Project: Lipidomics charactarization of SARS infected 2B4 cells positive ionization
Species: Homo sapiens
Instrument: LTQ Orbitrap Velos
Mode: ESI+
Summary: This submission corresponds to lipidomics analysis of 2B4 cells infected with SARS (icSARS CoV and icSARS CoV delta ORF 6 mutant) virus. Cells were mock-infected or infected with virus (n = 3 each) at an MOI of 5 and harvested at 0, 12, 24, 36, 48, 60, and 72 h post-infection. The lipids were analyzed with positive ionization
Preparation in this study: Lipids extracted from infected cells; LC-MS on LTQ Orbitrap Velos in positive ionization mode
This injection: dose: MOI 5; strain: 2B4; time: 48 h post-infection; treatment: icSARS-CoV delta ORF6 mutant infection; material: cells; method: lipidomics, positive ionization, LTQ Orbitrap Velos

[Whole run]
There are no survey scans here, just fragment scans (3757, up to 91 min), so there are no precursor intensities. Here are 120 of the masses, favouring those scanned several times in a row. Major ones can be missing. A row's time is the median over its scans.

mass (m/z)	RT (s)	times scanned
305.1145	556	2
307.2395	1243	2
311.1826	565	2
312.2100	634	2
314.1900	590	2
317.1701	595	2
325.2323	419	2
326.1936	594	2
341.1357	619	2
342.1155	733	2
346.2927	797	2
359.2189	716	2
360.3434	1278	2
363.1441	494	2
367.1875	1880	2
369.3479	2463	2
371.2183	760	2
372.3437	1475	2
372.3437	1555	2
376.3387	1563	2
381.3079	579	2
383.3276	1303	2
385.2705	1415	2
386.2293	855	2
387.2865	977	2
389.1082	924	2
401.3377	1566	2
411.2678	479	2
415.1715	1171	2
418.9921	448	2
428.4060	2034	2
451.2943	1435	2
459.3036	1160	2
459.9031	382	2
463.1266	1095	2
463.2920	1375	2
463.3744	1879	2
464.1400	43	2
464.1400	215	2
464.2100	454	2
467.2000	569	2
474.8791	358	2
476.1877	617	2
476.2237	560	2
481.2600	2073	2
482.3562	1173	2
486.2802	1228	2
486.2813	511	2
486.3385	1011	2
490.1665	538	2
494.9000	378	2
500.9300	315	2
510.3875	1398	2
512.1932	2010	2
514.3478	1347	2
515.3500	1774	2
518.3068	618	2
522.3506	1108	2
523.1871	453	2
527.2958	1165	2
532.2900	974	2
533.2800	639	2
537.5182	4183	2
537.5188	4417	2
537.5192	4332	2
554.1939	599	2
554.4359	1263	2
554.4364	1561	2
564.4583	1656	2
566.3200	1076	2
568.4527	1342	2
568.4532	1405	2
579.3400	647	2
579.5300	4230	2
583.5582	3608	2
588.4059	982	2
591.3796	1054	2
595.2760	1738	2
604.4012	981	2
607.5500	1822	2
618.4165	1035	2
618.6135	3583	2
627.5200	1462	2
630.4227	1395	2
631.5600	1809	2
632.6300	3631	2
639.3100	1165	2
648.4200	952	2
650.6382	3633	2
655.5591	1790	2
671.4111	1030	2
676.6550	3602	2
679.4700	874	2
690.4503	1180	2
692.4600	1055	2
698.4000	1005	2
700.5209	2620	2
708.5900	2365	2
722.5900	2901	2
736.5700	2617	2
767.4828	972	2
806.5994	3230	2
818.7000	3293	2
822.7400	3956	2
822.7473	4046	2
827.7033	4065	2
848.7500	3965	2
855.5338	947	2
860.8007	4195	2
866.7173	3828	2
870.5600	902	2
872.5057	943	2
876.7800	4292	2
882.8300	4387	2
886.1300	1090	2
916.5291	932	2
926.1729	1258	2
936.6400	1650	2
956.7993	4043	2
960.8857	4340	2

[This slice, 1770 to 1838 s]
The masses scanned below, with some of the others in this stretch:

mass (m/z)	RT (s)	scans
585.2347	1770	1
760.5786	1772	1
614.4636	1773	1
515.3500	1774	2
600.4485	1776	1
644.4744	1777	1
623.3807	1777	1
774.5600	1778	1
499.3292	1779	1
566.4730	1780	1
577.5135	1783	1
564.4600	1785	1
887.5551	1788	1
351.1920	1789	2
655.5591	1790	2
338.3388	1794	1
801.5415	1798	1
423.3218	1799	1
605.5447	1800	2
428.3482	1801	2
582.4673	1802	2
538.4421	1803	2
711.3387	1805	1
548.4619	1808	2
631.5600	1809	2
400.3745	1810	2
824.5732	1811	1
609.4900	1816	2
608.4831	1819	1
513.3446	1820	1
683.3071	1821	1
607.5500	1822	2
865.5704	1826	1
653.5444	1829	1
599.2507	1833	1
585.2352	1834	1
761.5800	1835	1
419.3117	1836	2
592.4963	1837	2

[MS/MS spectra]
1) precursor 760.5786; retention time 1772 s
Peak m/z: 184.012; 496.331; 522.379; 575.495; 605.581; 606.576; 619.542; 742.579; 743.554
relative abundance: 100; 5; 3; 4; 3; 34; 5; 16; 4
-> Best ion formula, uncertain: C42H83NO8P+. (p = 0.64).
Peak formulas, by exact mass: 606.576 = C39H76NO3+ (C3H7O5P lost)

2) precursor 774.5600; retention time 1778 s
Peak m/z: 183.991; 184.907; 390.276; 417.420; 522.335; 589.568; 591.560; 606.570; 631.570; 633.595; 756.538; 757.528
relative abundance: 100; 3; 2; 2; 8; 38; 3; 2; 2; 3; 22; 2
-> Probably PS O-36:2, C42H80NO9P, as [M+H]+. This scan alone may not settle the call. (p = 0.72).
Peak formulas, by exact mass: 183.991 = C7H5O4P+•

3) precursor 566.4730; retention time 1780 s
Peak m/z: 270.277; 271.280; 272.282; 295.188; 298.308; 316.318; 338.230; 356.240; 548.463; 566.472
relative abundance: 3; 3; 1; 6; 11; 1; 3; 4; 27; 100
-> Best ion formula, uncertain: C34H64NO5+. This scan alone may not settle the call. (p = 0.75).
Peak formulas, by exact mass: 566.472 = C34H64NO5+ (precursor); 548.463 = C34H62NO4+ (H2O lost); 356.240 = C19H34NO5+; 338.230 = C19H32NO4+; 298.308 = C19H40NO+; 295.188 = C17H27O4+; 270.277 = C17H36NO+

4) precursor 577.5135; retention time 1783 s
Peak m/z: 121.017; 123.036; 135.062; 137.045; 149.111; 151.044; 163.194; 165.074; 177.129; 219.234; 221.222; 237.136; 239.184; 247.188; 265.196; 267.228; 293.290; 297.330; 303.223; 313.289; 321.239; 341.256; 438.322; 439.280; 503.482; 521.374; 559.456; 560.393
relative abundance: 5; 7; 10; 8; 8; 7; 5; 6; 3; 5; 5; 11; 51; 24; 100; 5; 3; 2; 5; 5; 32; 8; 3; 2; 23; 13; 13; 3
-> Ion formula C37H69O4+; adduct and structure open. This scan alone may not settle the call.

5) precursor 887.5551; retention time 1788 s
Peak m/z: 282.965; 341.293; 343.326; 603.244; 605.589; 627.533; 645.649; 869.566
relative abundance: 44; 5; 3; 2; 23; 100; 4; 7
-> C45H85NaO13P+; most likely C45H85O13P as [M+Na]+. No structure assigned. This scan alone may not settle the call. (p = 0.93).
Peak formulas, by exact mass: 627.533 = C41H71O4+

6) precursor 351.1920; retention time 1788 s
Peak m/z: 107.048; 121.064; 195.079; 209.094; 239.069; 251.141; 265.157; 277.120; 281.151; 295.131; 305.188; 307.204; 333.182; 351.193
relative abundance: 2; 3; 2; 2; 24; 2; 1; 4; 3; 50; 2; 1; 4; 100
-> Ion formula C23H27O3+; adduct and structure open. (p = 0.99).
Peak formulas, by exact mass: 351.193 = C23H27O3+ (precursor); 333.182 = C23H25O2+ (H2O lost); 305.188 = C22H25O+ (CH2O2 lost); 295.131 = C19H19O3+ (C4H8 lost); 281.151 = C19H21O2+ (C4H6O lost); 277.120 = C19H17O2+ (C4H10O lost); 251.141 = C18H19O+ (C5H8O2 lost); 239.069 = C15H11O3+ (C8H16 lost); 121.064 = C8H9O+

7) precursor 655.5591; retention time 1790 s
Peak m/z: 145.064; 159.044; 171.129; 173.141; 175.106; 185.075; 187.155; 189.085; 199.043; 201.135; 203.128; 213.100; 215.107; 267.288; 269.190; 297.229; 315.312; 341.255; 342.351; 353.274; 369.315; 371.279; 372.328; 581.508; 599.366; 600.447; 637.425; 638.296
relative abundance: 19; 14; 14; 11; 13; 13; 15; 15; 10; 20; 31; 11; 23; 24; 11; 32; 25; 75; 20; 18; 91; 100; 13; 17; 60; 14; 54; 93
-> Ion formula C43H75O4+; adduct and structure open. This scan alone may not settle the call. Much of the strong signal is not assigned to this ion.

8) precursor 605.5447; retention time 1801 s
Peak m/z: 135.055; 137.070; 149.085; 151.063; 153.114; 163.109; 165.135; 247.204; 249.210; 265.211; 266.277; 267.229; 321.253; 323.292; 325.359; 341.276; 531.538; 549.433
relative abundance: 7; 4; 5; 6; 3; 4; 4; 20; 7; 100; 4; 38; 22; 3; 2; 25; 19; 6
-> Best ion formula, uncertain: C39H73O4+.

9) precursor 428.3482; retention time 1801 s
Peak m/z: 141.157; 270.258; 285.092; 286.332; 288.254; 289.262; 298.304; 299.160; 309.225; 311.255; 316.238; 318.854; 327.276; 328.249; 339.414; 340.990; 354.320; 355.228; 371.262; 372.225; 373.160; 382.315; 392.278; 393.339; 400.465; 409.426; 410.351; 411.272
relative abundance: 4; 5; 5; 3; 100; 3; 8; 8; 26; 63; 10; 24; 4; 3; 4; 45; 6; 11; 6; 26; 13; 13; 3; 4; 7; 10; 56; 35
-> Best ion formula, uncertain: C28H46NO2+. This scan alone may not settle the call. Much of the strong signal is not assigned to this ion.

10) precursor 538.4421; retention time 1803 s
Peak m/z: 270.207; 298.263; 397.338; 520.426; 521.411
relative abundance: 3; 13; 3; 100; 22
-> Best ion formula, uncertain: C32H60NO5+. This scan alone may not settle the call.

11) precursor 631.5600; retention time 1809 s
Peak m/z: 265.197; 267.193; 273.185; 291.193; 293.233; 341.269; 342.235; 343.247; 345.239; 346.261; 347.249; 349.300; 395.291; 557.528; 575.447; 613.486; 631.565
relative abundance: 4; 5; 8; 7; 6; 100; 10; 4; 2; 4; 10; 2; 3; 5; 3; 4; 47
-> Ion formula C41H75O4+; adduct and structure open. This scan alone may not settle the call.

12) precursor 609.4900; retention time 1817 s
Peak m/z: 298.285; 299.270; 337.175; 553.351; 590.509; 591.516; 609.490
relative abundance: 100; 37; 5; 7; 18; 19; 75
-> Tentative formulas, best first: C33H69O9+, score 0.19. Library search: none.

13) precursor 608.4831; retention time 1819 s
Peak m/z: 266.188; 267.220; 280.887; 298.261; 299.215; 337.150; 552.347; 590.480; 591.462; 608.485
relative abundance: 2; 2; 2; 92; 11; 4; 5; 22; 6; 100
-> Best ion formula, uncertain: C36H66NO6+. This scan alone may not settle the call.

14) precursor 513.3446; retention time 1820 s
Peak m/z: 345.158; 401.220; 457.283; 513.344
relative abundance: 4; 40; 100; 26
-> Best ion formula, uncertain: C32H50O3P+. (p = 0.72).
Structure candidates for C32H49O3P [M+H]+, most likely first: CC(C)COp1oc2c(C(C)(C)C)cc(C(C)(C)C)cc2c2cc(C(C)(C)C)cc(C(C)(C)C)c2o1 12%; CCCCOp1oc2c(C(C)(C)C)cc(C(C)(C)C)cc2c2cc(C(C)(C)C)cc(C(C)(C)C)c2o1 (in silico) 8%; CC(C)COp1oc2c(CC(C)C)cc(CC(C)C)cc2c2cc(CC(C)C)cc(CC(C)C)c2o1 4%; other 76%
Peak formulas, by exact mass: 513.344 = C32H50O3P+ (precursor); 457.283 = C28H42O3P+ (C4H8 lost); 401.220 = C24H34O3P+ (C8H16 lost)

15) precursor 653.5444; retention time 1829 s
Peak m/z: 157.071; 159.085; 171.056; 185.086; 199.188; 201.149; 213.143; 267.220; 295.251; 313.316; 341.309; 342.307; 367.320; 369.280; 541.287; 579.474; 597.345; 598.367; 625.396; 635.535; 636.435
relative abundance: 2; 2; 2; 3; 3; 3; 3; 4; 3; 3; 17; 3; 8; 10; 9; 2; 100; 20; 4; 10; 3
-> Best ion formula, uncertain: C43H73O4+. Much of the strong signal is not assigned to this ion.

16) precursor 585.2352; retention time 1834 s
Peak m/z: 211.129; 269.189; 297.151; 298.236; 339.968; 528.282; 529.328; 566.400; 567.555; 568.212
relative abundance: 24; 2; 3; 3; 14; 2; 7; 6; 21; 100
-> Tentative formulas, best first: C26H41N4O7S2+, score 0.12. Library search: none.

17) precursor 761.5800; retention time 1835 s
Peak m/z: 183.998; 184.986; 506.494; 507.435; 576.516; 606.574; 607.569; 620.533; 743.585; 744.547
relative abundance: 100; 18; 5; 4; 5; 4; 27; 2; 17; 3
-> Probably PC 34:1, C42H83NO8P, as [M]+. What was isolated is the M+1 isotope of that ion. (p = 0.74)

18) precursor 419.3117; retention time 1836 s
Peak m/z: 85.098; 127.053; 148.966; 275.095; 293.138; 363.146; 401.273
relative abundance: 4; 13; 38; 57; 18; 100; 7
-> Ion formula C26H43O4+; adduct and structure open. This scan alone may not settle the call. Much of the strong signal is not assigned to this ion.

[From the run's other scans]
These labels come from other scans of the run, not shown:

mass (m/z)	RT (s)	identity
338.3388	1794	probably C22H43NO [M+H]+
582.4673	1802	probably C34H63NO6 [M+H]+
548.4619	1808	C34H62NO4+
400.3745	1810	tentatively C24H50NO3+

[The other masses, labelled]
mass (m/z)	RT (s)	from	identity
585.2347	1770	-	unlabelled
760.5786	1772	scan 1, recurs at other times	tentatively C42H83NO8P+ (perhaps background, or a peak's tail)
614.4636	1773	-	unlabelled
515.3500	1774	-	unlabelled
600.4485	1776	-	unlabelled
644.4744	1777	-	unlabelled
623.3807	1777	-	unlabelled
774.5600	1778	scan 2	likely PS O-36:2, C42H80NO9P [M+H]+
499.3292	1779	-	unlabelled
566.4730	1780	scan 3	tentatively C34H64NO5+
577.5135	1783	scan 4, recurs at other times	probably C37H69O4+ (perhaps background, or a peak's tail)
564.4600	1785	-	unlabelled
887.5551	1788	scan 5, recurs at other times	probably C45H85O13P [M+Na]+ (perhaps background, or a peak's tail)
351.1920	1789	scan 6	C23H27O3+
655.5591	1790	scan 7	probably C43H75O4+ (the spectrum may be mixed)
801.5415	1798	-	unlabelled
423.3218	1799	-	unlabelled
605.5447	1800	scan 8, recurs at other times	tentatively C39H73O4+ (perhaps background, or a peak's tail)
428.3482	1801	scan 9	tentatively C28H46NO2+ (the spectrum may be mixed)
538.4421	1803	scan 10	tentatively C32H60NO5+
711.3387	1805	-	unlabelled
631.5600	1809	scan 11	probably C41H75O4+
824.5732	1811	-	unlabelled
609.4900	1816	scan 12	unlabelled
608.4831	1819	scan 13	tentatively C36H66NO6+
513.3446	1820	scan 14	tentatively C32H50O3P+
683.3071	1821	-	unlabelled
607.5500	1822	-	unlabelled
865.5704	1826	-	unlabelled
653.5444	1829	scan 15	tentatively C43H73O4+ (the spectrum may be mixed)
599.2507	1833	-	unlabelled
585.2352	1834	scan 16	unlabelled
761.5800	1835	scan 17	perhaps an isotope peak of C42H83NO8P+
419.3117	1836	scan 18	probably C26H43O4+ (the spectrum may be mixed)
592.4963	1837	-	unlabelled